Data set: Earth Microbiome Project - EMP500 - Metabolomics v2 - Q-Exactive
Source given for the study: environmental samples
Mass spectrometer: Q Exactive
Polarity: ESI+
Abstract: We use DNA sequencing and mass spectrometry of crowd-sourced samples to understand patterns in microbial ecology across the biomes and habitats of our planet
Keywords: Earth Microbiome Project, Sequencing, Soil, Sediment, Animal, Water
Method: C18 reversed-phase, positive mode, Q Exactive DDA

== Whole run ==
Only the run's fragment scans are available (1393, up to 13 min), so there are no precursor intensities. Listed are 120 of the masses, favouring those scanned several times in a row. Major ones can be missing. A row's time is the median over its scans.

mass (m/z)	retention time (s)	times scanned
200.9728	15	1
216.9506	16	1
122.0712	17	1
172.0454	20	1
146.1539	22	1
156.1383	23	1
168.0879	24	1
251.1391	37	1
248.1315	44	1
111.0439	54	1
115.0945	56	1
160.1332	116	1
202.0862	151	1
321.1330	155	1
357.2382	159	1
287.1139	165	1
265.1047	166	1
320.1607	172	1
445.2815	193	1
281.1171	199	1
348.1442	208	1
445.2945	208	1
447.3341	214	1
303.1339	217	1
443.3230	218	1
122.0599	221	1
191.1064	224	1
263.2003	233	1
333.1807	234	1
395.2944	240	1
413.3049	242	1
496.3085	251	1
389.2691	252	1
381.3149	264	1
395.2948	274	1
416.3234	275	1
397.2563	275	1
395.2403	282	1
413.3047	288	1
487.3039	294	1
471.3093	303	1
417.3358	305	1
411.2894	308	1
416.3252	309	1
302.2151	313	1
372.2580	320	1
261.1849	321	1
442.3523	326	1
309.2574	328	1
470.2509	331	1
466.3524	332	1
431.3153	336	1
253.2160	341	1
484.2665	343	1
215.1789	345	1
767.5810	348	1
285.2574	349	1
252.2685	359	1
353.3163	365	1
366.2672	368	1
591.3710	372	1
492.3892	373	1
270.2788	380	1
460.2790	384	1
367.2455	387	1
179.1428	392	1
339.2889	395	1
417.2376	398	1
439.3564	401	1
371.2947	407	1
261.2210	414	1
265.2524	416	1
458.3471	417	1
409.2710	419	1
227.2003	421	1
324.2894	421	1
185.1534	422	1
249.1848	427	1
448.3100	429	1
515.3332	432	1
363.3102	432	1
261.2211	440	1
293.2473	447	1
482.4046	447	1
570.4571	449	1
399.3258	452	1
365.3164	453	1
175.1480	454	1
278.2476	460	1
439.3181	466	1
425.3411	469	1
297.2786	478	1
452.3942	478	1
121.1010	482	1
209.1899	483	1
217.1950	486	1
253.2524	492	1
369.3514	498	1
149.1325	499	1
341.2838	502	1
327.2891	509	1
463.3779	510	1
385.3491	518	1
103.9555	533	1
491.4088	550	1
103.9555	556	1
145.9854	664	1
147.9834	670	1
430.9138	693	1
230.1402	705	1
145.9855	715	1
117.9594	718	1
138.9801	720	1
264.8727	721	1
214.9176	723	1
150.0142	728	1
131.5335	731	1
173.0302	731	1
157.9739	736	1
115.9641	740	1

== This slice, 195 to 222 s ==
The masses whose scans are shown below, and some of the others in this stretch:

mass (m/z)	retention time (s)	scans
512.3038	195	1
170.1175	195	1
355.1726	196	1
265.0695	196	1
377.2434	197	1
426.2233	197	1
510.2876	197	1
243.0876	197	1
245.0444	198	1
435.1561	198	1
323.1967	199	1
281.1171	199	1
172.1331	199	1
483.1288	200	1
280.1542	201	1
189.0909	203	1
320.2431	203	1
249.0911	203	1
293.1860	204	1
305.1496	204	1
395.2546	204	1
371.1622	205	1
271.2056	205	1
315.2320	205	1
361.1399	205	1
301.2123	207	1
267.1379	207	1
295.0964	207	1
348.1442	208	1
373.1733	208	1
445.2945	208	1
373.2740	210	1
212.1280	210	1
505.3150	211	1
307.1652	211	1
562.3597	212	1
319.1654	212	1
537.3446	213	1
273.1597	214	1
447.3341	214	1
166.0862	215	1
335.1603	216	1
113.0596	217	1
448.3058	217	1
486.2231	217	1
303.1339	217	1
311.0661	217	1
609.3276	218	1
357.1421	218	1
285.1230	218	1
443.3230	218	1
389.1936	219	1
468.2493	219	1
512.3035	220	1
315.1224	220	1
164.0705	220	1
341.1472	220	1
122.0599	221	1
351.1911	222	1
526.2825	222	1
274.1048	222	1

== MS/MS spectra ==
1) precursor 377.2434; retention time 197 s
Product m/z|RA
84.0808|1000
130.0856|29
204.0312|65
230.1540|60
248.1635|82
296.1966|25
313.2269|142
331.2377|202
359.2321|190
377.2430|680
Best ion formula, uncertain: C21H33N2O4+.
Peak formulas, by exact mass: 377.2430 C21H33N2O4+ precursor; 359.2321 C21H31N2O3+ (loss of H2O); 331.2377 C20H31N2O2+ (loss of CH2O2); 313.2269 C20H29N2O+ (loss of CH2O2 + H2O); 248.1635 C15H22NO2+; 230.1540 C15H20NO+; 84.0808 C5H10N+

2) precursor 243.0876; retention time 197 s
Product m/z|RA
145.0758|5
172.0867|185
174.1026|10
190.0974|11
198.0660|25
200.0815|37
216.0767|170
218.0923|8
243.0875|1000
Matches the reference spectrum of lumichrome. Formula C12H10N4O2, ion [M+H]+, structure Cc1cc2nc3nc(O)nc(O)c3nc2cc1C.
Peak formulas, by exact mass: 243.0875 C12H11N4O2+ precursor; 216.0767 C11H10N3O2+ (loss of HCN); 200.0815 C11H10N3O+ (loss of HNCO); 198.0660 C11H8N3O+ (loss of CH3NO); 172.0867 C10H10N3+ (loss of C2HNO2)

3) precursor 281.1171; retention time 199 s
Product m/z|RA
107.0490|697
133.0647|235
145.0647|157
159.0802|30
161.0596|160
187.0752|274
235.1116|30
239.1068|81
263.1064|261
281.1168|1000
Ion formula C18H17O3+; adduct and structure open.
Peak formulas, by exact mass: 281.1168 C18H17O3+ precursor; 263.1064 C18H15O2+ (loss of H2O); 239.1068 C16H15O2+ (loss of C2H2O); 235.1116 C17H15O+ (loss of CH2O2); 187.0752 C12H11O2+ (loss of C6H6O); 161.0596 C10H9O2+; 159.0802 C11H11O+; 145.0647 C10H9O+; 133.0647 C9H9O+; 107.0490 C7H7O+

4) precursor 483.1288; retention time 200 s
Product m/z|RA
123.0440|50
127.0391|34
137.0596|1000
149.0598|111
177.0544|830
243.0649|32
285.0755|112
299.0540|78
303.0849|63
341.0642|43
C25H23O10+; most likely C25H22O10 as [M+H]+. No structure assigned.
Peak formulas, by exact mass: 299.0540 C16H11O6+; 285.0755 C16H13O5+; 177.0544 C10H9O3+; 149.0598 C9H9O2+; 137.0596 C8H9O2+; 123.0440 C7H7O2+

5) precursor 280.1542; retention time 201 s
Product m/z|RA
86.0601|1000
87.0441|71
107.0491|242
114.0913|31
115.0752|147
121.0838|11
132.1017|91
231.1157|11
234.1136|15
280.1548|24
Ion formula C15H22NO4+; adduct and structure open.
Peak formulas, by exact mass: 280.1548 C15H22NO4+ precursor; 132.1017 C6H14NO2+; 115.0752 C6H11O2+; 107.0491 C7H7O+; 87.0441 C4H7O2+; 86.0601 C4H8NO+

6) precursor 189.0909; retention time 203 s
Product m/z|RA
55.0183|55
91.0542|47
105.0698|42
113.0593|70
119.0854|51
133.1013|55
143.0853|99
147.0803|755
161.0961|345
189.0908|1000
Ion formula C12H13O2+; adduct and structure open.
Peak formulas, by exact mass: 189.0908 C12H13O2+ precursor; 161.0961 C11H13O+ (loss of CO); 147.0803 C10H11O+ (loss of C2H2O); 143.0853 C11H11+ (loss of CH2O2); 133.1013 C10H13+ (loss of C2O2); 119.0854 C9H11+ (loss of C3H2O2); 113.0593 C6H9O2+ (loss of C6H4); 105.0698 C8H9+ (loss of C4H4O2); 91.0542 C7H7+ (loss of C5H6O2); 55.0183 C3H3O+

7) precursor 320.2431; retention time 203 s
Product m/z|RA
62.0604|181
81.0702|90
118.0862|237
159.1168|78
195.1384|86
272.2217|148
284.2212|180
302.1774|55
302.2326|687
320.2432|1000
C16H34NO5+; most likely C16H33NO5 as [M+H]+. No structure assigned.
Peak formulas, by exact mass: 320.2432 C16H34NO5+ precursor; 302.2326 C16H32NO4+ (loss of H2O); 284.2212 C16H30NO3+ (loss of 2 H2O); 272.2217 C15H30NO3+ (loss of CH4O2); 159.1168 C12H15+; 118.0862 C5H12NO2+; 81.0702 C6H9+; 62.0604 C2H8NO+

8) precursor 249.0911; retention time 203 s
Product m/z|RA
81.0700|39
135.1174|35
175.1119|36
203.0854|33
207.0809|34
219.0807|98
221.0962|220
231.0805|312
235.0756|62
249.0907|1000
Ion formula C17H13O2+; adduct and structure open.
Peak formulas, by exact mass: 249.0907 C17H13O2+ precursor; 235.0756 C16H11O2+ (loss of CH2); 231.0805 C17H11O+ (loss of H2O); 221.0962 C16H13O+ (loss of CO); 219.0807 C16H11O+ (loss of CH2O); 207.0809 C15H11O+ (loss of C2H2O); 203.0854 C16H11+ (loss of CH2O2)

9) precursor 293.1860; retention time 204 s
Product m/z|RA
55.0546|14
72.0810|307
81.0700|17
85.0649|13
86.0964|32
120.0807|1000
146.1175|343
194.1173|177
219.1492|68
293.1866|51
C16H25N2O3+; most likely C16H24N2O3 as [M+H]+. No structure assigned.
Ranked candidates for C16H24N2O3 [M+H]+: CCOC(=O)C(NC(=O)C(N)Cc1ccccc1)C(C)C (in silico), p=14%; something else, p=86%
Peak formulas, by exact mass: 293.1866 C16H25N2O3+ precursor; 219.1492 C13H19N2O+ (loss of C3H6O2); 194.1173 C11H16NO2+ (loss of C5H9NO); 146.1175 C7H16NO2+; 120.0807 C8H10N+; 72.0810 C4H10N+

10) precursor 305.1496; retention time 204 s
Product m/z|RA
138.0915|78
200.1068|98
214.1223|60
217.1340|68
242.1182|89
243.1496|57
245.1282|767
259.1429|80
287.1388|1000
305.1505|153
C16H21N2O4+; most likely C16H20N2O4 as [M+H]+. No structure assigned.
Ranked candidates for C16H20N2O4 [M+H]+: CCC1=C(C=C2NC(=O)C(CCC(=O)O)=C2C)NC(=O)C1C, p=15%; CCC1C(=O)NC(C=C2NC(=O)C(CCC(=O)O)=C2C)=C1C, p=14%; something else, p=71%
Peak formulas, by exact mass: 305.1505 C16H21N2O4+ precursor; 287.1388 C16H19N2O3+ (loss of H2O); 245.1282 C14H17N2O2+ (loss of C2H4O2); 243.1496 C15H19N2O+ (loss of CH2O3); 242.1182 C15H16NO2+ (loss of CH5NO2); 217.1340 C13H17N2O+ (loss of C3H4O3); 214.1223 C14H16NO+ (loss of C2H5NO3); 200.1068 C13H14NO+; 138.0915 C8H12NO+

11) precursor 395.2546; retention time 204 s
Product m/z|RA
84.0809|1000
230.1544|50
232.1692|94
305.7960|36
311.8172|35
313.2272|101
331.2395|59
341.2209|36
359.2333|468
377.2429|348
Best ion formula, uncertain: C21H35N2O5+.
Peak formulas, by exact mass: 377.2429 C21H33N2O4+ (loss of H2O); 359.2333 C21H31N2O3+ (loss of 2 H2O); 313.2272 C20H29N2O+; 232.1692 C15H22NO+; 230.1544 C15H20NO+; 84.0809 C5H10N+

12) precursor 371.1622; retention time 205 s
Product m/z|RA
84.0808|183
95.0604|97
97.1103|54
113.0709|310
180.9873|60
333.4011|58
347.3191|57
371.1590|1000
Fragments with one fitting formula: 113.0709 C5H9N2O+, 95.0604 C5H7N2+, 84.0808 C5H10N+.

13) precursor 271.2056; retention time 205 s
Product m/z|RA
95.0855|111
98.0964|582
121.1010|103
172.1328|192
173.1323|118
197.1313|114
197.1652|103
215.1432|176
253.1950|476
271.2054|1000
Ion formula C19H27O+; adduct and structure open.
Peak formulas, by exact mass: 271.2054 C19H27O+ precursor; 253.1950 C19H25+ (loss of H2O); 215.1432 C15H19O+ (loss of C4H8); 173.1323 C13H17+ (loss of C6H10O); 95.0855 C7H11+

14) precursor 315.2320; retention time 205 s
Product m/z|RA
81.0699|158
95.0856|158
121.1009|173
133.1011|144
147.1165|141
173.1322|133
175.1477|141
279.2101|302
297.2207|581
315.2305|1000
Ion formula C21H31O2+; adduct and structure open.
Ranked candidates for C21H32O3 [M+H-H2O]+: 5beta-dihydrodeoxycorticosterone, CC12CCC(=O)CC1CCC1C2CCC2(C)C(C(=O)CO)CCC12, p=8%; Alfaxalone, CC(=O)C1CCC2C3CCC4CC(O)CCC4(C)C3C(=O)CC12C, p=8%; something else, p=84%
Peak formulas, by exact mass: 315.2305 C21H31O2+ precursor; 297.2207 C21H29O+ (loss of H2O); 279.2101 C21H27+ (loss of 2 H2O); 175.1477 C13H19+; 173.1322 C13H17+; 147.1165 C11H15+; 133.1011 C10H13+; 95.0856 C7H11+; 81.0699 C6H9+

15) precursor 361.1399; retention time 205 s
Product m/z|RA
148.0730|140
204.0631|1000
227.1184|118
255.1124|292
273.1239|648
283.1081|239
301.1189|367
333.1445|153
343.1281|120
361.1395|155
C18H21N2O6+; most likely C18H20N2O6 as [M+H]+. No structure assigned.
Peak formulas, by exact mass: 361.1395 C18H21N2O6+ precursor; 343.1281 C18H19N2O5+ (loss of H2O); 333.1445 C17H21N2O5+ (loss of CO); 301.1189 C16H17N2O4+ (loss of C2H4O2); 283.1081 C16H15N2O3+ (loss of C2H6O3); 273.1239 C15H17N2O3+ (loss of C3H4O3); 255.1124 C15H15N2O2+; 227.1184 C14H15N2O+

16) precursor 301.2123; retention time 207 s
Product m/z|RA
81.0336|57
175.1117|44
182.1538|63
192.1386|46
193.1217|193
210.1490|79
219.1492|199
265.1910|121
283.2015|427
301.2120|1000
Ion formula C15H29N2O4+; adduct and structure open. Class: Carboxylic acids and derivatives. A better scan would help confirm this.
Ranked candidates for C15H28N2O4 [M+H]+: 6-amino-2-(9-oxononanoylamino)hexanoic acid, NCCCCC(NC(=O)CCCCCCCC=O)C(=O)O, p=12%; 6-amino-2-(8-oxononanoylamino)hexanoic acid, CC(=O)CCCCCCC(=O)NC(CCCCN)C(=O)O, p=7%; something else, p=81%
Peak formulas, by exact mass: 301.2120 C15H29N2O4+ precursor; 283.2015 C15H27N2O3+ (loss of H2O); 265.1910 C15H25N2O2+ (loss of 2 H2O); 219.1492 C13H19N2O+; 210.1490 C12H20NO2+ (loss of C3H9NO2); 193.1217 C12H17O2+; 192.1386 C12H18NO+; 182.1538 C11H20NO+; 175.1117 C12H15O+; 81.0336 C5H5O+

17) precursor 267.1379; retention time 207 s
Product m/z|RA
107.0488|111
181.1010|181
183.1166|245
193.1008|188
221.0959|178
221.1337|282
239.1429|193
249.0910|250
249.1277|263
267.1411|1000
Neutral losses: H2O to 249.1277, CO to 239.1429, CH2O2 to 221.1337, C2H6O to 221.0959. Fragments with one fitting formula: 107.0488 C7H7O+.

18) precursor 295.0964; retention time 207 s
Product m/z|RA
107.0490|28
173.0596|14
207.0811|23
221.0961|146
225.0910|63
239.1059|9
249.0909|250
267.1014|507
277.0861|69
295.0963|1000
Ion formula C18H15O4+; adduct and structure open.
Peak formulas, by exact mass: 295.0963 C18H15O4+ precursor; 277.0861 C18H13O3+ (loss of H2O); 267.1014 C17H15O3+ (loss of CO); 249.0909 C17H13O2+ (loss of CH2O2); 225.0910 C15H13O2+ (loss of C3H2O2); 221.0961 C16H13O+ (loss of C2H2O3); 207.0811 C15H11O+ (loss of C3H4O3); 107.0490 C7H7O+

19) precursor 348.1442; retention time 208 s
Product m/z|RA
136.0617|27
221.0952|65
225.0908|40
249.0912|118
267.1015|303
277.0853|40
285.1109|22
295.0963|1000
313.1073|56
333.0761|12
Ion formula C18H22NO6+; adduct and structure open.
Peak formulas, by exact mass: 313.1073 C18H17O5+ (loss of H2O + NH3); 295.0963 C18H15O4+ (loss of 2 H2O + NH3); 267.1015 C17H15O3+; 249.0912 C17H13O2+; 225.0908 C15H13O2+; 221.0952 C16H13O+

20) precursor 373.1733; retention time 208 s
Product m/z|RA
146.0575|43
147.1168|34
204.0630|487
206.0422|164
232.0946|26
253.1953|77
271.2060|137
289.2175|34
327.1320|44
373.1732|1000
Best ion formula, uncertain: C18H26N2NaO5+. A better scan would help confirm this.
Peak formulas, by exact mass: 373.1732 C18H26N2NaO5+ precursor; 327.1320 C16H20N2NaO4+ (loss of C2H6O); 232.0946 C11H15NNaO3+; 206.0422 C8H9NNaO4+; 204.0630 C9H11NNaO3+; 147.1168 C11H15+; 146.0575 C7H9NNaO+

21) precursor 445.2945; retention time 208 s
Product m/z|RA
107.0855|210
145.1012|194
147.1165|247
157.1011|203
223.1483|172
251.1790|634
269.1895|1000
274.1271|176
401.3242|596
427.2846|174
Neutral losses: H2O to 427.2846. Fragments with one fitting formula: 157.1011 C12H13+, 147.1165 C11H15+, 145.1012 C11H13+, 107.0855 C8H11+.

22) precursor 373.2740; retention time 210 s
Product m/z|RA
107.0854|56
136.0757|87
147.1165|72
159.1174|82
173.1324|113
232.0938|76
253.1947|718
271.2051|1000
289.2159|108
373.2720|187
C24H37O3+; most likely C24H36O3 as [M+H]+. No structure assigned.
Ranked candidates for C24H36O3 [M+H]+: CC12CCC3C(CC=C4CC(OC5CCCCO5)CCC43C)C1CCC2=O, p=13%; CC12CCC3C(CC=C4CC(OC5CCCCO5)CCC43C)C1CC=C2O, p=7%; CC12CCC3C(C=CC45CC(O)CCC34C5)C1CCC2OC1CCCCO1, p=6%; CC(C)(C)C(=O)OC1CCC2(C)C(=CCC3C4CCC(=O)C4(C)CCC32)C1, p=4%; something else, p=70%
Peak formulas, by exact mass: 373.2720 C24H37O3+ precursor; 289.2159 C19H29O2+ (loss of C5H8O); 271.2051 C19H27O+; 253.1947 C19H25+; 173.1324 C13H17+; 159.1174 C12H15+; 147.1165 C11H15+; 107.0854 C8H11+

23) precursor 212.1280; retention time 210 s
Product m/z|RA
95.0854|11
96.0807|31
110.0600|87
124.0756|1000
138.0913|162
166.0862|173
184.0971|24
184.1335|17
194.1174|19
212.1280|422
Ion formula C11H18NO3+; adduct and structure open.
Peak formulas, by exact mass: 212.1280 C11H18NO3+ precursor; 166.0862 C9H12NO2+ (loss of C2H6O); 138.0913 C8H12NO+ (loss of C3H6O2); 124.0756 C7H10NO+ (loss of C4H8O2); 110.0600 C6H8NO+

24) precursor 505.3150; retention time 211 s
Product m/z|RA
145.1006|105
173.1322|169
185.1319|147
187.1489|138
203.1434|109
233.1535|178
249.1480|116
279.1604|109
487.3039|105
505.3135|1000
C29H45O7+; most likely C29H44O7 as [M+H]+. No structure assigned.
Peak formulas, by exact mass: 505.3135 C29H45O7+ precursor; 487.3039 C29H43O6+ (loss of H2O); 249.1480 C15H21O3+; 233.1535 C15H21O2+; 203.1434 C14H19O+; 187.1489 C14H19+; 185.1319 C14H17+; 173.1322 C13H17+; 145.1006 C11H13+

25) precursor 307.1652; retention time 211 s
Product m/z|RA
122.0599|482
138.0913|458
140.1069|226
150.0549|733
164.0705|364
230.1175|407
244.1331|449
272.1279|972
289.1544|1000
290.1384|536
Ion formula C16H23N2O4+; adduct and structure open.
Peak formulas, by exact mass: 290.1384 C16H20NO4+ (loss of NH3); 289.1544 C16H21N2O3+ (loss of H2O); 272.1279 C16H18NO3+ (loss of H2O + NH3); 244.1331 C15H18NO2+ (loss of CH5NO2); 230.1175 C14H16NO2+ (loss of C2H7NO2); 164.0705 C9H10NO2+; 150.0549 C8H8NO2+; 140.1069 C8H14NO+; 138.0913 C8H12NO+; 122.0599 C7H8NO+

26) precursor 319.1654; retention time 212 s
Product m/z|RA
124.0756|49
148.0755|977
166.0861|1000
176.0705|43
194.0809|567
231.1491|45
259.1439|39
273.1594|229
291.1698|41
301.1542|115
C17H23N2O4+; most likely C17H22N2O4 as [M+H]+. No structure assigned.
Peak formulas, by exact mass: 301.1542 C17H21N2O3+ (loss of H2O); 291.1698 C16H23N2O3+ (loss of CO); 273.1594 C16H21N2O2+ (loss of CH2O2); 231.1491 C14H19N2O+ (loss of C3H4O3); 194.0809 C10H12NO3+; 176.0705 C10H10NO2+; 166.0861 C9H12NO2+; 148.0755 C9H10NO+; 124.0756 C7H10NO+

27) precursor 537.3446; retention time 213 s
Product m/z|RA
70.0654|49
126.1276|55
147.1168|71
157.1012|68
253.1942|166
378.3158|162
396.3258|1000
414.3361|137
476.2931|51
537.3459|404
Level 2: C29H49N2O5P | [M+H]+ | C12(CCC(C)CN1)OC1CC3C4CC=C5CC(OP(=O)(O)OCCN)CCC5(C)C4CCC3(C)C1C2C.
Peak formulas, by exact mass: 537.3459 C29H50N2O5P+ precursor; 476.2931 C27H43NO4P+ (loss of C2H7NO); 414.3361 C27H44NO2+; 396.3258 C27H42NO+; 378.3158 C27H40N+; 253.1942 C19H25+; 157.1012 C12H13+; 147.1168 C11H15+; 126.1276 C8H16N+; 70.0654 C4H8N+

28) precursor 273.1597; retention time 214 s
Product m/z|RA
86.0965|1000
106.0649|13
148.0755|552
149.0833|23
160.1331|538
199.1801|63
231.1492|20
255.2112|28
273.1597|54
Ion formula C16H21N2O2+; adduct and structure open. A better scan would help confirm this.
Peak formulas, by exact mass: 273.1597 C16H21N2O2+ precursor; 148.0755 C9H10NO+; 86.0965 C5H12N+

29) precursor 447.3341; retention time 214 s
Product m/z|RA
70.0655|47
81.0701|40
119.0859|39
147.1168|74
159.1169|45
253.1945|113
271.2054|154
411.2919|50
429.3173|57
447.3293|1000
Fragments with one fitting formula: 159.1169 C12H15+, 147.1168 C11H15+, 119.0859 C9H11+, 81.0701 C6H9+, 70.0655 C4H8N+.

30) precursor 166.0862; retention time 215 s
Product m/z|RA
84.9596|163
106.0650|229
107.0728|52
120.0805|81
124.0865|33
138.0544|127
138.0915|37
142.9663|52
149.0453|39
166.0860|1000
C9H12NO2+; most likely C9H11NO2 as [M+H]+. No structure assigned.
Ranked candidates for C9H11NO2 [M+H]+: 3-(4-Aminophenyl)propionic acid, Nc1ccc(CCC(=O)O)cc1, p=42%; 3-(3-aminophenyl)propanoic acid, Nc1cccc(CCC(=O)O)c1, p=3%; something else, p=55%
Peak formulas, by exact mass: 166.0860 C9H12NO2+ precursor; 138.0915 C8H12NO+ (loss of CO); 138.0544 C7H8NO2+ (loss of C2H4); 120.0805 C8H10N+ (loss of CH2O2); 107.0728 C7H9N+•; 106.0650 C7H8N+ (loss of C2H4O2)

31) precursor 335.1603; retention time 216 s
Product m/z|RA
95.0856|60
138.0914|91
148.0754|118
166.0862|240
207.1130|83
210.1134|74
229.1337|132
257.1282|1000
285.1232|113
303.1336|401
C17H23N2O5+; most likely C17H22N2O5 as [M+H]+. No structure assigned. A better scan would help confirm this.
Peak formulas, by exact mass: 303.1336 C16H19N2O4+ (loss of CH4O); 285.1232 C16H17N2O3+; 257.1282 C15H17N2O2+ (loss of C2H6O3); 229.1337 C14H17N2O+; 207.1130 C11H15N2O2+; 166.0862 C9H12NO2+; 148.0754 C9H10NO+; 138.0914 C8H12NO+; 95.0856 C7H11+

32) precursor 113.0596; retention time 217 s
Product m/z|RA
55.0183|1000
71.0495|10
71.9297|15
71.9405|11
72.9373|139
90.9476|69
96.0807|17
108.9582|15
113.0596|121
Ion formula C6H9O2+; adduct and structure open. A better scan would help confirm this.
Ranked candidates for C6H10O3 [M+H-H2O]+: 2-hydroxypropyl prop-2-enoate, C=CC(=O)OCC(C)O, p=8%; 3-hydroxypropyl prop-2-enoate, C=CC(=O)OCCCO, p=3%; something else, p=89%
Peak formulas, by exact mass: 113.0596 C6H9O2+ precursor; 55.0183 C3H3O+ (loss of C3H6O)

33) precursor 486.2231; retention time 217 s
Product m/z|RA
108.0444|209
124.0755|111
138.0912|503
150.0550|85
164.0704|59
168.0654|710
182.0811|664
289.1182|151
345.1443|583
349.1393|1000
Candidate ion formulas, none certain: C25H32N3O7+, score 0.51. The first would be C25H31N3O7 as [M+H]+. Under C25H32N3O7+: fragments: 349.1393 C17H21N2O6+, 345.1443 C18H21N2O5+, 289.1182 C15H17N2O4+, 182.0811 C9H12NO3+, 168.0654 C8H10NO3+, 164.0704 C9H10NO2+, 150.0550 C8H8NO2+, 138.0912 C8H12NO+, 124.0755 C7H10NO+, 108.0444 C6H6NO+.

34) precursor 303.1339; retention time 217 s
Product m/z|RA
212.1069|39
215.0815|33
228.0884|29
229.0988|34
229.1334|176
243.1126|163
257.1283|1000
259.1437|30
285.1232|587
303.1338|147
Ion formula C16H19N2O4+; adduct and structure open.
Peak formulas, by exact mass: 303.1338 C16H19N2O4+ precursor; 285.1232 C16H17N2O3+ (loss of H2O); 257.1283 C15H17N2O2+ (loss of CH2O2); 243.1126 C14H15N2O2+ (loss of C2H4O2); 229.1334 C14H17N2O+ (loss of C2H2O3)

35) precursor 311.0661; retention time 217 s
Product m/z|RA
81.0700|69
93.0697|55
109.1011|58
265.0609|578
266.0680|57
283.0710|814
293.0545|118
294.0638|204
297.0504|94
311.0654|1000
C16H11N2O5+; most likely C16H10N2O5 as [M+H]+. No structure assigned.
Peak formulas, by exact mass: 311.0654 C16H11N2O5+ precursor; 297.0504 C15H9N2O5+ (loss of CH2); 294.0638 C16H10N2O4+•; 293.0545 C16H9N2O4+ (loss of H2O); 283.0710 C15H11N2O4+ (loss of CO); 265.0609 C15H9N2O3+ (loss of CH2O2)

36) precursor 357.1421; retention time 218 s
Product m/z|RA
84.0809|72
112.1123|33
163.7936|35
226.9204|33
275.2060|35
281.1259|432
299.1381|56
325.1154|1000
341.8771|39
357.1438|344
Elutes with scan 31, and the two masses fit one molecule, C17H22N2O5, as [M+H]+ there and [M+Na]+ here. That would make the ion C17H22N2NaO5+.
Peak formulas, by exact mass: 357.1438 C17H22N2NaO5+ precursor; 325.1154 C16H18N2NaO4+ (loss of CH4O); 299.1381 C17H19N2O3+; 281.1259 C15H18N2NaO2+ (loss of C2H4O3); 84.0809 C5H10N+

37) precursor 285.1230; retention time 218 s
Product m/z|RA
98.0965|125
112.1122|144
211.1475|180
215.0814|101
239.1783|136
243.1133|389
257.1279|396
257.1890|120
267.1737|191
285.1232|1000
Ion formula C16H17N2O3+; adduct and structure open. A better scan would help confirm this.
Peak formulas, by exact mass: 285.1232 C16H17N2O3+ precursor; 257.1279 C15H17N2O2+ (loss of CO); 243.1133 C14H15N2O2+ (loss of C2H2O); 215.0814 C12H11N2O2+ (loss of C4H6O); 98.0965 C6H12N+

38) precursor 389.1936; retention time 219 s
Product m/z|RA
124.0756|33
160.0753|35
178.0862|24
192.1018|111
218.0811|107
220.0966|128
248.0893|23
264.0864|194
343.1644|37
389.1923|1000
Best ion formula, uncertain: C20H30NaO6+. A better scan would help confirm this.

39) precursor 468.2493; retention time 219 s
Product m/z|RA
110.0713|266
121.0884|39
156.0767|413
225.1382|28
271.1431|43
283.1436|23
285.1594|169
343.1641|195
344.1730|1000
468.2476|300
Best ion formula, uncertain: C26H34N3O5+. This ion alone may not settle the call.
Peak formulas, by exact mass: 468.2476 C26H34N3O5+ precursor; 344.1730 C19H24N2O4+•; 343.1641 C19H23N2O4+; 285.1594 C17H21N2O2+; 271.1431 C16H19N2O2+; 156.0767 C6H10N3O2+; 110.0713 C5H8N3+

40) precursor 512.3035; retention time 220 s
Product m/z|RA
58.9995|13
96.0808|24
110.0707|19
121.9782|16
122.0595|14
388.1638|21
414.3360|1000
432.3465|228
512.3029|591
Best ion formula, uncertain: C27H46NO6S+. Class: Steroids and steroid derivatives.
Peak formulas, by exact mass: 512.3029 C27H46NO6S+ precursor; 432.3465 C27H46NO3+ (loss of SO3); 414.3360 C27H44NO2+ (loss of H2O4S)

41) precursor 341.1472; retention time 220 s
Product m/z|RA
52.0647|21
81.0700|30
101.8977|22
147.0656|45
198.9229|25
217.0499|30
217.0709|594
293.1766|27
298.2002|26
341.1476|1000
Best ion formula, uncertain: C17H22N2NaO4+.
Peak formulas, by exact mass: 341.1476 C17H22N2NaO4+ precursor; 217.0709 C10H12NNaO3+•; 217.0499 C12H9O4+; 147.0656 C6H11O4+; 81.0700 C6H9+

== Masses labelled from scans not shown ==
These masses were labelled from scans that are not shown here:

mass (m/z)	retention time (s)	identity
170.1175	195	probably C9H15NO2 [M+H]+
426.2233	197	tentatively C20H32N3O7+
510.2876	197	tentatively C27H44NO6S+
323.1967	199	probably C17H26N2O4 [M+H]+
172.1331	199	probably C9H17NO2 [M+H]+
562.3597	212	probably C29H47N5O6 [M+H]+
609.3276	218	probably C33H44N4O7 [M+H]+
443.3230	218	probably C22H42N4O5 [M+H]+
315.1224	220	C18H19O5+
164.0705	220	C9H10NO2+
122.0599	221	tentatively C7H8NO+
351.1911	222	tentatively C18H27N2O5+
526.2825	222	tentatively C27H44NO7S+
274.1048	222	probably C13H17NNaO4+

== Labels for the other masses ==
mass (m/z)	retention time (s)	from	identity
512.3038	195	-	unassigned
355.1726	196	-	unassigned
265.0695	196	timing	probably [M+Na]+ of the molecule that gives 243.0876 (putatively lumichrome)
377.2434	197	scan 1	tentatively C21H33N2O4+
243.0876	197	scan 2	putatively lumichrome, C12H10N4O2 [M+H]+
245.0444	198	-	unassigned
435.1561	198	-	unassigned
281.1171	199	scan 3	C18H17O3+
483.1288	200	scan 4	probably C25H22O10 [M+H]+
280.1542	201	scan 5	C15H22NO4+
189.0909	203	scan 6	C12H13O2+
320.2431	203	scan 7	probably C16H33NO5 [M+H]+
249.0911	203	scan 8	C17H13O2+
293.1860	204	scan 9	probably C16H24N2O3 [M+H]+
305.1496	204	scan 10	probably C16H20N2O4 [M+H]+
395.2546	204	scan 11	tentatively C21H35N2O5+
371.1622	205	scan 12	unassigned
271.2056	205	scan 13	C19H27O+
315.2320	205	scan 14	C21H31O2+
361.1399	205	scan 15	probably C18H20N2O6 [M+H]+
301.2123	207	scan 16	probably C15H29N2O4+
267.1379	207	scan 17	unassigned
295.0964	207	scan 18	C18H15O4+
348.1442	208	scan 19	C18H22NO6+
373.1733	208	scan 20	tentatively C18H26N2NaO5+
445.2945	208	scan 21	unassigned
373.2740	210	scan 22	probably C24H36O3 [M+H]+
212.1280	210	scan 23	C11H18NO3+
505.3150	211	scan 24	probably C29H44O7 [M+H]+
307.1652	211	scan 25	C16H23N2O4+
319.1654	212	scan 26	probably C17H22N2O4 [M+H]+
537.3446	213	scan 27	putatively CC1CCC2(NC1)OC1CC3C4CC=C5CC(OP(=O)(O)OCCN)CCC5(C)C4CCC3(C)C1C2C, C29H49N2O5P [M+H]+
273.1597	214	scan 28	probably C16H21N2O2+
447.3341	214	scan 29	unassigned
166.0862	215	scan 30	probably C9H11NO2 [M+H]+
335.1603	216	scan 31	probably C17H22N2O5 [M+H]+
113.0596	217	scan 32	probably C6H9O2+
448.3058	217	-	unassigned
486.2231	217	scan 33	unassigned
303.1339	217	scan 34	C16H19N2O4+
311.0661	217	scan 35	probably C16H10N2O5 [M+H]+
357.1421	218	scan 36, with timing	probably [M+Na]+ of the molecule that gives 335.1603 (C17H22N2O5)
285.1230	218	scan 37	probably C16H17N2O3+
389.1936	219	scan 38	tentatively C20H30NaO6+
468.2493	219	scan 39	tentatively C26H34N3O5+
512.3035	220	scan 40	tentatively C27H46NO6S+
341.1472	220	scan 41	tentatively C17H22N2NaO4+

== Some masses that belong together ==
- At 197 s, 2 masses probably come from one molecule, putatively lumichrome (C12H10N4O2): 243.0876 [M+H]+ and 265.0695 [M+Na]+.
- At 216 s, 2 masses probably come from one molecule, C17H22N2O5: 335.1603 [M+H]+ and 357.1421 [M+Na]+.